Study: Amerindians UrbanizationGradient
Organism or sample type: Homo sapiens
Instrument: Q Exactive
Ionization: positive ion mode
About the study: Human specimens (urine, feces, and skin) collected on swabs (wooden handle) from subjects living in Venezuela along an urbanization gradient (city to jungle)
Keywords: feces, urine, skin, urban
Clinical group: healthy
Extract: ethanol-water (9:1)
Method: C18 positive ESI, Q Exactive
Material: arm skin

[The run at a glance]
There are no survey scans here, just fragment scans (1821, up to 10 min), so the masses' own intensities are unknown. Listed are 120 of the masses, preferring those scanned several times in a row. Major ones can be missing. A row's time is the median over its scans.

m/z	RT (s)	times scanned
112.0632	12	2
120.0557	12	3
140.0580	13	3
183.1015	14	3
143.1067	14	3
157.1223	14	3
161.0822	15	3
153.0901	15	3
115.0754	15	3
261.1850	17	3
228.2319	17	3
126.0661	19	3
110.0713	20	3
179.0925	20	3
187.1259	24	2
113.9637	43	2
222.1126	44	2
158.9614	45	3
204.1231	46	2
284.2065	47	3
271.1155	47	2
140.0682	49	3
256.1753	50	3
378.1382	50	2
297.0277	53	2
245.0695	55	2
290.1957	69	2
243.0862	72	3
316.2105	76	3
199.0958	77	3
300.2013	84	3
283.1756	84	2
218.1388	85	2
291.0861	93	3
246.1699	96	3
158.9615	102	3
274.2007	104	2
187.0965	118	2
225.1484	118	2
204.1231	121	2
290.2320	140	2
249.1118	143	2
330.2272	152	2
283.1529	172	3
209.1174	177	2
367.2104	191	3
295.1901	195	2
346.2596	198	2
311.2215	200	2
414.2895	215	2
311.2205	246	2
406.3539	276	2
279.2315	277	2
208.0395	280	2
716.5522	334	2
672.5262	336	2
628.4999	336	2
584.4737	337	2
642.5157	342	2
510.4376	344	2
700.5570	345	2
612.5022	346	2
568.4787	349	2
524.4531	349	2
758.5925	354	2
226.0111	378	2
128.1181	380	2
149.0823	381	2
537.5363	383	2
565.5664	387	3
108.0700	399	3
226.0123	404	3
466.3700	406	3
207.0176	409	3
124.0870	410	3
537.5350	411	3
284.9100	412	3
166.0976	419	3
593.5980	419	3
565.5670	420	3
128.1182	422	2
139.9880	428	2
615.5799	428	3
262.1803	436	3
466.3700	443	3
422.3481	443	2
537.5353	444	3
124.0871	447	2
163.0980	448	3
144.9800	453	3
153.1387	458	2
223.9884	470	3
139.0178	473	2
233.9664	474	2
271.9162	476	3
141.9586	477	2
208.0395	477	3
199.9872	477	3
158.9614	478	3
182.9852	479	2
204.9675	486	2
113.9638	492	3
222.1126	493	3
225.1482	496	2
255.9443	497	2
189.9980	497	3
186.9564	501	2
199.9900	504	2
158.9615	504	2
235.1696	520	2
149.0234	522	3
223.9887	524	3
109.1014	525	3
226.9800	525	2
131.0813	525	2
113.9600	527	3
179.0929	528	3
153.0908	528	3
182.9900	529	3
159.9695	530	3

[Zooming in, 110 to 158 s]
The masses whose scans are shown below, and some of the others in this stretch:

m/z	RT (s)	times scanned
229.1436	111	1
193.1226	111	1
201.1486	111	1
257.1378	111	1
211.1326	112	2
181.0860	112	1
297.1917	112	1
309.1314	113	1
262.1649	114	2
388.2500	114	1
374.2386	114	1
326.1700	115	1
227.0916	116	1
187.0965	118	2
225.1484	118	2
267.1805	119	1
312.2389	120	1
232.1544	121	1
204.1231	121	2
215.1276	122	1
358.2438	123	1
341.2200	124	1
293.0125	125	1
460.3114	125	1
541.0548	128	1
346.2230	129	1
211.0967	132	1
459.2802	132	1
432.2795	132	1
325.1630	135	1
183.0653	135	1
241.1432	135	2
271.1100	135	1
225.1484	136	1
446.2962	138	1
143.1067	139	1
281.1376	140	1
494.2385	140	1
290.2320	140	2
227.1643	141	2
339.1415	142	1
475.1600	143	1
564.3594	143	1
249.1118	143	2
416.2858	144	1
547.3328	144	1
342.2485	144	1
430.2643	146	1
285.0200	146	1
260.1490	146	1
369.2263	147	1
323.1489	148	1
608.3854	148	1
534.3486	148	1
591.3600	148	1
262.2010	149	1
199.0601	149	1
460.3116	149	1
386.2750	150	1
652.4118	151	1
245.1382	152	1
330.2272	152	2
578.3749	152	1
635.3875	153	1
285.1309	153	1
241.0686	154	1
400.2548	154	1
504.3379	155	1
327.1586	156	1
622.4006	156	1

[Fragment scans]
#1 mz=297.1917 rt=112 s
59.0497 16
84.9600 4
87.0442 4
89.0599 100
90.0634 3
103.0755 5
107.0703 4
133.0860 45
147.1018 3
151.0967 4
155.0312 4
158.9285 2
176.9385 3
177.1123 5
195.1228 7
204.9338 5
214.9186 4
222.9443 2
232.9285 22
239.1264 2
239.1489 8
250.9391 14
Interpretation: Ion formula C13H29O7+; adduct and structure open. Likely class: Organooxygen compounds.
Assigned peaks:
239.1489: C10H23O6+ (loss of C3H6O)
195.1228: C8H19O5+
177.1123: C8H17O4+
133.0860: C6H13O3+
103.0755: C5H11O2+
89.0599: C4H9O2+
87.0442: C4H7O2+
59.0497: C3H7O+

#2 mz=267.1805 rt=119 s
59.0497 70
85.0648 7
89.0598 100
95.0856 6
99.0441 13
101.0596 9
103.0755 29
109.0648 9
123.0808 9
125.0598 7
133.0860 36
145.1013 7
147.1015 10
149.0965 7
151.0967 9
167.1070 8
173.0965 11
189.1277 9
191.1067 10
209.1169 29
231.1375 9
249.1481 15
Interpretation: C12H27O6+; most likely C12H26O6 as [M+H]+. No structure assigned. Likely class: Organooxygen compounds.
Assigned peaks:
167.1070: C10H15O2+
151.0967: C6H15O4+
149.0965: C10H13O+
147.1015: C7H15O3+
145.1013: C11H13+
133.0860: C6H13O3+
125.0598: C7H9O2+
123.0808: C8H11O+
109.0648: C7H9O+
103.0755: C5H11O2+
101.0596: C5H9O2+
99.0441: C5H7O2+
95.0856: C7H11+
89.0598: C4H9O2+
85.0648: C5H9O+
59.0497: C3H7O+

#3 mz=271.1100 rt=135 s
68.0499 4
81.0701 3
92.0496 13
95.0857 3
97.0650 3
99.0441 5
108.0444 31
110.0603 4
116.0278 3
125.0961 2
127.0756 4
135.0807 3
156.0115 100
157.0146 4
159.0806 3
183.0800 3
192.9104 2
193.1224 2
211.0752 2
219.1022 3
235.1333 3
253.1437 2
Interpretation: Candidate ion formulas, none certain: C12H19N2O3S+, score 0.14. Small ions: 92.0496 C6H6N+.

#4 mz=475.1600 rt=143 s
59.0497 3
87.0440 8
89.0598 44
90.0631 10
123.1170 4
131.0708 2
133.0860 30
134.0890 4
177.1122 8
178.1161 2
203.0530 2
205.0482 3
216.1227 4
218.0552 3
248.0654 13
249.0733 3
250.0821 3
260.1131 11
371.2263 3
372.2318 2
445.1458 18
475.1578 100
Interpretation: Small ions: 123.1170 C9H15+, 89.0598 C4H9O2+, 87.0440 C4H7O2+, 59.0497 C3H7O+. Possible markers: 89.0598 (polyethylene glycol unit).

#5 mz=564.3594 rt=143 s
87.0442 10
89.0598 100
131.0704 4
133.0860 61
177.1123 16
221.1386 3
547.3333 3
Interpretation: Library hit: dodecaethylene glycol; C24H50O13; [M+NH4]+; OCCOCCOCCOCCOCCOCCOCCOCCOCCOCCOCCOCCO.
Assigned peaks:
547.3333: C24H51O13+ (loss of NH3)
221.1386: C10H21O5+
177.1123: C8H17O4+
133.0860: C6H13O3+
131.0704: C6H11O3+
89.0598: C4H9O2+
87.0442: C4H7O2+

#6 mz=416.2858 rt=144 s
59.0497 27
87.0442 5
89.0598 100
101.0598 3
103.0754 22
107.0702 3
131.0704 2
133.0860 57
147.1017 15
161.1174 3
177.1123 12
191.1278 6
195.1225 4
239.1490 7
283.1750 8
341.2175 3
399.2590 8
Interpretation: C18H42NO9+; most likely C18H38O9 as [M+NH4]+. No structure assigned. Likely class: Organooxygen compounds.
Assigned peaks:
399.2590: C18H39O9+ (loss of NH3)
283.1750: C12H27O7+
239.1490: C10H23O6+
191.1278: C9H19O4+
177.1123: C8H17O4+
147.1017: C7H15O3+
133.0860: C6H13O3+
103.0754: C5H11O2+
89.0598: C4H9O2+
87.0442: C4H7O2+
59.0497: C3H7O+
Chance of each structure for C18H38O9 [M+NH4]+:
CC(O)COC(C)COCCOCCOCCOCCOCCOCCO (in silico), p=0.13
COCCOCCOCCOCCOCCOCCOCCOCCCO, p=0.05
COCCOCCOCCOCCOCCOCCOCCOCCOC, p=0.05
CC(CO)OCC(C)OCCOCCOCCOCCOCCOCCO (in silico), p=0.03
something else, p=0.74

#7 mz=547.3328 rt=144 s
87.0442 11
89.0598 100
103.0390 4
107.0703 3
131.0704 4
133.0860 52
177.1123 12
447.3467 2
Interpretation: Comes out with scan 5, and the two masses fit one molecule, C24H50O13, as [M+NH4]+ there and [M+H]+ here. [M+H]+ of C24H50O13, probably dodecaethylene glycol, OCCOCCOCCOCCOCCOCCOCCOCCOCCOCCOCCOCCO. Likely class: Organooxygen compounds.
Assigned peaks:
177.1123: C8H17O4+
133.0860: C6H13O3+
89.0598: C4H9O2+
87.0442: C4H7O2+
Chance of each structure for C24H50O13 [M+H]+:
dodecaethylene glycol, OCCOCCOCCOCCOCCOCCOCCOCCOCCOCCOCCOCCO, p=0.84
something else, p=0.16

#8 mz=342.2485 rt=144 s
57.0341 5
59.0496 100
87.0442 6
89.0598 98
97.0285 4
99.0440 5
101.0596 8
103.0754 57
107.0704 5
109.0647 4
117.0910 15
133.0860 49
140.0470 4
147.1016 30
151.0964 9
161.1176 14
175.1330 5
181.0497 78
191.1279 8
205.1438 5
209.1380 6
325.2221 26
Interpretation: C15H36NO7+; most likely C15H32O7 as [M+NH4]+. No structure assigned. Likely class: Organooxygen compounds.
Assigned peaks:
325.2221: C15H33O7+ (loss of NH3)
209.1380: C9H21O5+
175.1330: C9H19O3+
161.1176: C8H17O3+
151.0964: C6H15O4+
147.1016: C7H15O3+
133.0860: C6H13O3+
117.0910: C6H13O2+
109.0647: C7H9O+
107.0704: C4H11O3+
103.0754: C5H11O2+
101.0596: C5H9O2+
99.0440: C5H7O2+
89.0598: C4H9O2+
87.0442: C4H7O2+
59.0496: C3H7O+
57.0341: C3H5O+

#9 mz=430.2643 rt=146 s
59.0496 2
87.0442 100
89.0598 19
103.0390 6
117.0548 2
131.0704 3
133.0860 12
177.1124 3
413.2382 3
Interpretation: C18H40NO10+; most likely C18H36O10 as [M+NH4]+. No structure assigned.
Assigned peaks:
133.0860: C6H13O3+
103.0390: C4H7O3+
89.0598: C4H9O2+
87.0442: C4H7O2+
Chance of each structure for C18H36O10 [M+NH4]+:
CC(=O)OCCOCCOCCOCCOCCOCCOCCOCCO (in silico), p=0.19
OCCOCCOCCOC=COCCOCCOCCOCCOCCO, p=0.04
something else, p=0.77

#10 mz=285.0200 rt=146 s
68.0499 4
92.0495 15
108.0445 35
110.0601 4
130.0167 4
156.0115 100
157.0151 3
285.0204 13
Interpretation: Neutral formula C10H9ClN4O2S ([M+H]+); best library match Sulfachloropyridazine, SMILES Nc1ccc(S(=O)(=O)Nc2ccc(Cl)nn2)cc1. The isomer Sulfaclozine (Nc1ccc(S(=O)(=O)Nc2cncc(Cl)n2)cc1) fits about as well. (Benzenoids > Benzene and substituted derivatives).
Assigned peaks:
285.0204: C10H10ClN4O2S+ precursor
156.0115: C6H6NO2S+
130.0167: C4H5ClN3+
110.0601: C6H8NO+
108.0445: C6H6NO+
92.0495: C6H6N+
68.0499: C4H6N+

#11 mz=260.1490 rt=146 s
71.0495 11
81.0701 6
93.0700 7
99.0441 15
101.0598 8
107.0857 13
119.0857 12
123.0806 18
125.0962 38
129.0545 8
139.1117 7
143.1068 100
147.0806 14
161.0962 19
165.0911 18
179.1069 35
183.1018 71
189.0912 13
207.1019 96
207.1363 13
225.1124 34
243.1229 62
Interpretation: C12H22NO5+; most likely C12H18O5 as [M+NH4]+. No structure assigned.
Assigned peaks:
243.1229: C12H19O5+ (loss of NH3)
225.1124: C12H17O4+ (loss of H2O + NH3)
207.1019: C12H15O3+ (loss of 2 H2O + NH3)
189.0912: C12H13O2+
183.1018: C10H15O3+ (loss of C2H7NO2)
179.1069: C11H15O2+
165.0911: C10H13O2+
161.0962: C11H13O+
147.0806: C10H11O+
143.1068: C8H15O2+
139.1117: C9H15O+
129.0545: C6H9O3+
125.0962: C8H13O+
123.0806: C8H11O+
119.0857: C9H11+
107.0857: C8H11+
101.0598: C5H9O2+
99.0441: C5H7O2+
93.0700: C7H9+
81.0701: C6H9+
71.0495: C4H7O+

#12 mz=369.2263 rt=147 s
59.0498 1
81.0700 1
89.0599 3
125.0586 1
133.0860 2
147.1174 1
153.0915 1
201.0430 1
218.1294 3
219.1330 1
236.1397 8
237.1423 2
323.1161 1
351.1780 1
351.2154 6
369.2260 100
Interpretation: Best ion formula, uncertain: C20H33O6+. May be an in-source fragment.
Assigned peaks:
369.2260: C20H33O6+ precursor
351.2154: C20H31O5+ (loss of H2O)
236.1397: C14H20O3+•
218.1294: C14H18O2+•
153.0915: C9H13O2+
147.1174: C11H15+
133.0860: C6H13O3+
89.0599: C4H9O2+
81.0700: C6H9+
59.0498: C3H7O+

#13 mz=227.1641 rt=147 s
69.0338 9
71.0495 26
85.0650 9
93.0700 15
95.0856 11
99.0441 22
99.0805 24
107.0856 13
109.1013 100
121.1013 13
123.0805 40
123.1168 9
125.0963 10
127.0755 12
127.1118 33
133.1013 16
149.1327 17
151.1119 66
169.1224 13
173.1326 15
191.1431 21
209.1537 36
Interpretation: Level 3: related to the [M+H]+ ion of 7-methylidene-10-oxo-4-propan-2-ylundec-5-enoic acid, C=C(C=CC(CCC(=O)O)C(C)C)CCC(C)=O, with -C2H2 (-26.0157 Da). Likely C13H22O3, observed as [M+H]+. The link is tentative.
Assigned peaks:
209.1537: C13H21O2+ (loss of H2O)
191.1431: C13H19O+ (loss of 2 H2O)
173.1326: C13H17+ (loss of 3 H2O)
169.1224: C10H17O2+ (loss of C3H6O)
151.1119: C10H15O+ (loss of C3H8O2)
149.1327: C11H17+ (loss of C2H6O3)
133.1013: C10H13+
127.1118: C8H15O+
127.0755: C7H11O2+
123.1168: C9H15+
123.0805: C8H11O+
121.1013: C9H13+
109.1013: C8H13+
107.0856: C8H11+
99.0441: C5H7O2+
95.0856: C7H11+
93.0700: C7H9+
85.0650: C5H9O+
71.0495: C4H7O+

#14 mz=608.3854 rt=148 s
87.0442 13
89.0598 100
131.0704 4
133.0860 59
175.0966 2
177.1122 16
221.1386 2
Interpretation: C26H54O14, [M+NH4]+: HO-PEG13-OH or an isomer (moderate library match). OCCOCCOCCOCCOCCOCCOCCOCCOCCOCCOCCOCCOCCO.
Assigned peaks:
221.1386: C10H21O5+
177.1122: C8H17O4+
133.0860: C6H13O3+
89.0598: C4H9O2+
87.0442: C4H7O2+

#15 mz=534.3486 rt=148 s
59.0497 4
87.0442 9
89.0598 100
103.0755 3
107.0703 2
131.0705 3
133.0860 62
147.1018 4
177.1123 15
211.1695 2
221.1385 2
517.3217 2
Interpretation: C23H52NO12+; most likely C23H48O12 as [M+NH4]+. No structure assigned. Likely class: Organooxygen compounds.
Assigned peaks:
177.1123: C8H17O4+
133.0860: C6H13O3+
89.0598: C4H9O2+
87.0442: C4H7O2+

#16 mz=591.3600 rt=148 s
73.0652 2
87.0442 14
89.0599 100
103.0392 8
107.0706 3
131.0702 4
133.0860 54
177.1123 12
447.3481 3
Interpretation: Elutes with scan 14, and together they fit one molecule, C26H54O14, as [M+NH4]+ there and [M+H]+ here. C26H54O14, [M+H]+: HO-PEG13-OH or an isomer (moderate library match). OCCOCCOCCOCCOCCOCCOCCOCCOCCOCCOCCOCCOCCO.
Assigned peaks:
177.1123: C8H17O4+
133.0860: C6H13O3+
131.0702: C6H11O3+
89.0599: C4H9O2+
87.0442: C4H7O2+

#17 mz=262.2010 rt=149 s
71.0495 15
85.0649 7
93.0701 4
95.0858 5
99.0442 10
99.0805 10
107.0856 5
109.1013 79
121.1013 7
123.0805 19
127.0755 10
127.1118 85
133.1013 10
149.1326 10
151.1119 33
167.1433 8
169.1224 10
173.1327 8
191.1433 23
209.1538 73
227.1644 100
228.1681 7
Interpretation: C13H28NO4+; most likely C13H24O4 as [M+NH4]+. No structure assigned.
Assigned peaks:
227.1644: C13H23O3+ (loss of H2O + NH3)
209.1538: C13H21O2+ (loss of 2 H2O + NH3)
191.1433: C13H19O+
173.1327: C13H17+
169.1224: C10H17O2+
167.1433: C11H19O+
151.1119: C10H15O+
149.1326: C11H17+
133.1013: C10H13+
127.1118: C8H15O+
127.0755: C7H11O2+
123.0805: C8H11O+
121.1013: C9H13+
109.1013: C8H13+
107.0856: C8H11+
99.0805: C6H11O+
99.0442: C5H7O2+
95.0858: C7H11+
93.0701: C7H9+
85.0649: C5H9O+
71.0495: C4H7O+
Chance of each structure for C13H24O4 [M+NH4]+:
CC(=O)CCC(O)C1(C)CCC(C(C)(C)O)O1, p=0.11
something else, p=0.89

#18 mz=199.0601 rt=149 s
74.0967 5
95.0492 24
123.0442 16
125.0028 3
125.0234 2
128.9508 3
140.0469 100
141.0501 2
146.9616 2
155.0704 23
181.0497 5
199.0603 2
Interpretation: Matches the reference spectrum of Syringic acid. Formula C9H10O5, ion [M+H]+, structure c1(C(=O)O)cc(OC)c(O)c(OC)c1.
Assigned peaks:
199.0603: C9H11O5+ precursor
181.0497: C9H9O4+ (loss of H2O)
155.0704: C8H11O3+ (loss of CO2)
140.0469: C7H8O3+•
125.0234: C6H5O3+ (loss of C3H6O2)
123.0442: C7H7O2+ (loss of C2H4O3)
95.0492: C6H7O+

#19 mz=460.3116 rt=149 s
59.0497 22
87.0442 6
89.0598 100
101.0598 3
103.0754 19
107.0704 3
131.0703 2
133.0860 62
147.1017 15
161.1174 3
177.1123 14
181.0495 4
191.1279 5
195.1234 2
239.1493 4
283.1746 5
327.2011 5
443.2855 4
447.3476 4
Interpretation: C20H46NO10+; most likely C20H42O10 as [M+NH4]+. No structure assigned.
Assigned peaks:
443.2855: C20H43O10+ (loss of NH3)
327.2011: C14H31O8+
283.1746: C12H27O7+
191.1279: C9H19O4+
181.0495: C9H9O4+
177.1123: C8H17O4+
147.1017: C7H15O3+
133.0860: C6H13O3+
103.0754: C5H11O2+
89.0598: C4H9O2+
87.0442: C4H7O2+
59.0497: C3H7O+
Chance of each structure for C20H42O10 [M+NH4]+:
CC(O)COC(C)COCCOCCOCCOCCOCCOCCOCCO (in silico), p=0.09
CC(CO)OCC(C)OCCOCCOCCOCCOCCOCCOCCO (in silico), p=0.06
something else, p=0.85

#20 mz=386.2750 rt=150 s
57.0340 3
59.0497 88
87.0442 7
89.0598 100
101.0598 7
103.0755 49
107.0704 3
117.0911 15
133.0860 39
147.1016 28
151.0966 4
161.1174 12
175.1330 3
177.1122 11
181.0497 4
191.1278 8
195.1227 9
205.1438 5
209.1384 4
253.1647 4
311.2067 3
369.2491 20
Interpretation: C17H40NO8+; most likely C17H36O8 as [M+NH4]+. No structure assigned.
Assigned peaks:
369.2491: C17H37O8+ (loss of NH3)
205.1438: C10H21O4+
195.1227: C8H19O5+
191.1278: C9H19O4+
177.1122: C8H17O4+
161.1174: C8H17O3+
147.1016: C7H15O3+
133.0860: C6H13O3+
117.0911: C6H13O2+
103.0755: C5H11O2+
101.0598: C5H9O2+
89.0598: C4H9O2+
87.0442: C4H7O2+
59.0497: C3H7O+

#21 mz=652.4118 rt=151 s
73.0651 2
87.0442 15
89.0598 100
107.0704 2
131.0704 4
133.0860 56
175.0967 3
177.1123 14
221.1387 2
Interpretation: C28H58O15, [M+NH4]+: HO-PEG14-OH or an isomer (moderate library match). OCCOCCOCCOCCOCCOCCOCCOCCOCCOCCOCCOCCOCCOCCO.
Assigned peaks:
221.1387: C10H21O5+
177.1123: C8H17O4+
175.0967: C8H15O4+
133.0860: C6H13O3+
131.0704: C6H11O3+
89.0598: C4H9O2+
87.0442: C4H7O2+
73.0651: C4H9O+

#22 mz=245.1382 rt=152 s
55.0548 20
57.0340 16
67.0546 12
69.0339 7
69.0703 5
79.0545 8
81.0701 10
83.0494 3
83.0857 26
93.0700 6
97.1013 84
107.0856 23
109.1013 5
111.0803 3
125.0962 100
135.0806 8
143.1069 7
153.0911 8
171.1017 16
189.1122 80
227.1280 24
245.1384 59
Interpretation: Ion formula C12H21O5+; adduct and structure open.
Assigned peaks:
245.1384: C12H21O5+ precursor
227.1280: C12H19O4+ (loss of H2O)
189.1122: C9H17O4+ (loss of C3H4O)
171.1017: C9H15O3+ (loss of C3H6O2)
153.0911: C9H13O2+ (loss of C3H8O3)
143.1069: C8H15O2+
135.0806: C9H11O+
125.0962: C8H13O+
109.1013: C8H13+
107.0856: C8H11+
97.1013: C7H13+
93.0700: C7H9+
83.0857: C6H11+
81.0701: C6H9+
79.0545: C6H7+
69.0703: C5H9+
69.0339: C4H5O+
67.0546: C5H7+
57.0340: C3H5O+
55.0548: C4H7+

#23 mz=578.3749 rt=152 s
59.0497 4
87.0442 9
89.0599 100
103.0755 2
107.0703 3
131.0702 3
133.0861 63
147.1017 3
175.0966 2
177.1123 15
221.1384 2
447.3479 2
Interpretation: C25H56NO13+; most likely C25H52O13 as [M+NH4]+. No structure assigned. Likely class: Organooxygen compounds.
Assigned peaks:
177.1123: C8H17O4+
133.0861: C6H13O3+
89.0599: C4H9O2+
87.0442: C4H7O2+

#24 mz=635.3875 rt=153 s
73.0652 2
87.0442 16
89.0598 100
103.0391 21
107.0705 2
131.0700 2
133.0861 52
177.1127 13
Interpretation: Appears at about the same time as scan 21, and the two masses fit one molecule, C28H58O15, as [M+NH4]+ there and [M+H]+ here. [M+H]+ of C28H58O15, probably HO-PEG14-OH, OCCOCCOCCOCCOCCOCCOCCOCCOCCOCCOCCOCCOCCOCCO. Likely class: Organooxygen compounds.
Assigned peaks:
177.1127: C8H17O4+
133.0861: C6H13O3+
103.0391: C4H7O3+
89.0598: C4H9O2+
87.0442: C4H7O2+
Chance of each structure for C28H58O15 [M+H]+:
HO-PEG14-OH, OCCOCCOCCOCCOCCOCCOCCOCCOCCOCCOCCOCCOCCOCCO, p=0.82
something else, p=0.18

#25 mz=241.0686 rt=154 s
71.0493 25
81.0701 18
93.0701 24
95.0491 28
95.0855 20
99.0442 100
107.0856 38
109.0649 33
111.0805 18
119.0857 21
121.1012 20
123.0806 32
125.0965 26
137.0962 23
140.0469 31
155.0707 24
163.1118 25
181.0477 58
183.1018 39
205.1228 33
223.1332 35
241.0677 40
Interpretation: C9H14NaO6+; most likely C9H14O6 as [M+Na]+. No structure assigned.
Assigned peaks:
241.0677: C9H14NaO6+ precursor
181.0477: C7H10NaO4+ (loss of C2H4O2)
155.0707: C8H11O3+ (loss of CH3NaO3)
140.0469: C7H8O3+•
123.0806: C8H11O+
111.0805: C7H11O+
109.0649: C7H9O+
99.0442: C5H7O2+
95.0855: C7H11+
95.0491: C6H7O+
93.0701: C7H9+
81.0701: C6H9+
71.0493: C4H7O+

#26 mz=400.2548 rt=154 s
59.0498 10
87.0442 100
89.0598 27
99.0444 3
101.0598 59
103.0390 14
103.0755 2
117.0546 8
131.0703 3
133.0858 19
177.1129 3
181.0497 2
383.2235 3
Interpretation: C17H38NO9+; most likely C17H34O9 as [M+NH4]+. No structure assigned.
Assigned peaks:
133.0858: C6H13O3+
117.0546: C5H9O3+
103.0390: C4H7O3+
101.0598: C5H9O2+
89.0598: C4H9O2+
87.0442: C4H7O2+
59.0498: C3H7O+
Chance of each structure for C17H34O9 [M+NH4]+:
COCCOCCOCCOCCOCCOCCOCCC(=O)OC, p=0.16
CCOC(=O)CCOCCOCCOCCOCCOCCOCCO, p=0.12
something else, p=0.72

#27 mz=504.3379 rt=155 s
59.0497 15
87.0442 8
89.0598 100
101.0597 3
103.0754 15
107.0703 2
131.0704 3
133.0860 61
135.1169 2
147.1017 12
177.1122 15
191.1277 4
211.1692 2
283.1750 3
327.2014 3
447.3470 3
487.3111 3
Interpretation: C22H50NO11+; most likely C22H46O11 as [M+NH4]+. No structure assigned. Likely class: Organooxygen compounds.
Assigned peaks:
191.1277: C9H19O4+
177.1122: C8H17O4+
147.1017: C7H15O3+
133.0860: C6H13O3+
103.0754: C5H11O2+
89.0598: C4H9O2+
87.0442: C4H7O2+
59.0497: C3H7O+
Chance of each structure for C22H46O11 [M+NH4]+:
CC(O)COC(C)COCCOCCOCCOCCOCCOCCOCCOCCO (in silico), p=0.08
COCCOCCOCCOCCOCCOCCOCCOCCOCCOCCOC, p=0.08
COCCOCCOCCOCCOCCOCCOCCOCCOCCOCCCO, p=0.03
something else, p=0.81

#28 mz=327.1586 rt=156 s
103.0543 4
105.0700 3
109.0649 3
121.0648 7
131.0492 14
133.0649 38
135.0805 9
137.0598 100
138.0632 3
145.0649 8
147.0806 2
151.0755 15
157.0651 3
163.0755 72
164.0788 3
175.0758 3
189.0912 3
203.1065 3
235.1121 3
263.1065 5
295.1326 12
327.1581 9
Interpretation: Ion formula C20H23O4+; adduct and structure open.
Assigned peaks:
327.1581: C20H23O4+ precursor
295.1326: C19H19O3+ (loss of CH4O)
263.1065: C18H15O2+
163.0755: C10H11O2+
151.0755: C9H11O2+
145.0649: C10H9O+
137.0598: C8H9O2+
135.0805: C9H11O+
133.0649: C9H9O+
131.0492: C9H7O+
121.0648: C8H9O+

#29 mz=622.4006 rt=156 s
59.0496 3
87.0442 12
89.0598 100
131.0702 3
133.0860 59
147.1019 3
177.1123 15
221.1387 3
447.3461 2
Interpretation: C27H60NO14+; most likely C27H56O14 as [M+NH4]+. No structure assigned.
Assigned peaks:
177.1123: C8H17O4+
133.0860: C6H13O3+
89.0598: C4H9O2+
87.0442: C4H7O2+

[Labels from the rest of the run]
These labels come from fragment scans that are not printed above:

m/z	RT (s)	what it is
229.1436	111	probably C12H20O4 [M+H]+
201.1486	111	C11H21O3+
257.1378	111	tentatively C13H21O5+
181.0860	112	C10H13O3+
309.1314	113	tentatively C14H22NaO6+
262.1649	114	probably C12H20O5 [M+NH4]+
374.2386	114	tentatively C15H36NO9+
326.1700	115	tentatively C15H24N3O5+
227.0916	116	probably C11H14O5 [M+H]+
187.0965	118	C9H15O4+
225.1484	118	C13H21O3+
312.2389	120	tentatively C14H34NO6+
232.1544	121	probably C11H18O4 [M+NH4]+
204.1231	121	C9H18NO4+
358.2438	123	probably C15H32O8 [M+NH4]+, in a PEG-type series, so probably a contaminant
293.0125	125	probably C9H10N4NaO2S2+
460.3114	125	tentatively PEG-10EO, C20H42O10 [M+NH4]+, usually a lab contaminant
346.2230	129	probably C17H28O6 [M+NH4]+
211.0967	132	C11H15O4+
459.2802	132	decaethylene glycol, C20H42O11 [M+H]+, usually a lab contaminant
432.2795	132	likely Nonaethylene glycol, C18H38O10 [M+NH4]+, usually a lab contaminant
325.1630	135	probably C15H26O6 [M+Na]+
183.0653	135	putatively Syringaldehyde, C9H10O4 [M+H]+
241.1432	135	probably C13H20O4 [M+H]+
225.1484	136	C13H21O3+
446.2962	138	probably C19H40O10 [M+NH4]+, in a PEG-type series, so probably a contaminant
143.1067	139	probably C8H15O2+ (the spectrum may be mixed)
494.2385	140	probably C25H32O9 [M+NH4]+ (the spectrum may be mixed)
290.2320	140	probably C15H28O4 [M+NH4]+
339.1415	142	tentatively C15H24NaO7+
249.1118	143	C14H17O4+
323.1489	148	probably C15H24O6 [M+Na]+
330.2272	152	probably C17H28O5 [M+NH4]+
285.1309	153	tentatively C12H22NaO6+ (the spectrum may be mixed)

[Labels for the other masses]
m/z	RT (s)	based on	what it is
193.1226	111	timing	probably [M+H-2H2O]+ of the molecule that gives 229.1436 (C12H20O4)
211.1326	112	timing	probably [M+H-H2O]+ of the molecule that gives 229.1436 (C12H20O4)
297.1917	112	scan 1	C13H29O7+
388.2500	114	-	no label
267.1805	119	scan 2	probably C12H26O6 [M+H]+
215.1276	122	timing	probably [M+H]+ of the molecule that gives 232.1544 (C11H18O4)
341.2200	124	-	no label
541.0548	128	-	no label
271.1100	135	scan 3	no label
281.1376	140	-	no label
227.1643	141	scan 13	probably C13H22O3 [M+H]+
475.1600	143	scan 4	no label
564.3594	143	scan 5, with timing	probably [M+NH4]+ of the molecule that gives 547.3328 (likely dodecaethylene glycol), usually a lab contaminant
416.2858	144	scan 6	probably C18H38O9 [M+NH4]+, in a PEG-type series, so probably a contaminant
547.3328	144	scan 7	likely dodecaethylene glycol, C24H50O13 [M+H]+, usually a lab contaminant
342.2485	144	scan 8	probably C15H32O7 [M+NH4]+, in a PEG-type series, so probably a contaminant
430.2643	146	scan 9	probably C18H36O10 [M+NH4]+
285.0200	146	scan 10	putatively Sulfachloropyridazine or an isomer, C10H9ClN4O2S [M+H]+, often an added standard
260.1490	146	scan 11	probably C12H18O5 [M+NH4]+
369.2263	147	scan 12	tentatively C20H33O6+
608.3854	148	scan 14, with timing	probably [M+NH4]+ of the molecule that gives 591.3600 (tentatively HO-PEG13-OH or an isomer), usually a lab contaminant
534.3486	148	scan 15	probably C23H48O12 [M+NH4]+, in a PEG-type series, so probably a contaminant
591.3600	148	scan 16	tentatively HO-PEG13-OH or an isomer, C26H54O14 [M+H]+, usually a lab contaminant
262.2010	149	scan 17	probably C13H24O4 [M+NH4]+
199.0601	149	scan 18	putatively Syringic acid, C9H10O5 [M+H]+
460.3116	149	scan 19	probably C20H42O10 [M+NH4]+, in a PEG-type series, so probably a contaminant
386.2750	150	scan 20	probably C17H36O8 [M+NH4]+, in a PEG-type series, so probably a contaminant
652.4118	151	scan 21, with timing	probably [M+NH4]+ of the molecule that gives 635.3875 (likely HO-PEG14-OH), usually a lab contaminant
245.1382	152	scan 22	C12H21O5+
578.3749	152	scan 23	probably C25H52O13 [M+NH4]+, in a PEG-type series, so probably a contaminant
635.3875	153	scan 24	likely HO-PEG14-OH, C28H58O15 [M+H]+, usually a lab contaminant
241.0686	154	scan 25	probably C9H14O6 [M+Na]+
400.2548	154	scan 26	probably C17H34O9 [M+NH4]+
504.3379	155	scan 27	probably C22H46O11 [M+NH4]+, in a PEG-type series, so probably a contaminant
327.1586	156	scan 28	C20H23O4+
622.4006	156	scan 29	probably C27H56O14 [M+NH4]+, in a PEG-type series, so probably a contaminant

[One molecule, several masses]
- At 111 s, 3 masses probably come from one molecule, C12H20O4: 229.1436 [M+H]+, 211.1326 [M+H-H2O]+ and 193.1226 [M+H-2H2O]+.
- At 121 s, 2 masses probably come from one molecule, C11H18O4: 232.1544 [M+NH4]+ and 215.1276 [M+H]+.
- At 144 s, 2 masses probably come from one molecule, likely dodecaethylene glycol (C24H50O13), usually a lab contaminant: 547.3328 [M+H]+ and 564.3594 [M+NH4]+.
- At 148 s, 2 masses probably come from one molecule, tentatively HO-PEG13-OH or an isomer (C26H54O14), usually a lab contaminant: 591.3600 [M+H]+ and 608.3854 [M+NH4]+.
- At 153 s, 2 masses probably come from one molecule, likely HO-PEG14-OH (C28H58O15), usually a lab contaminant: 635.3875 [M+H]+ and 652.4118 [M+NH4]+.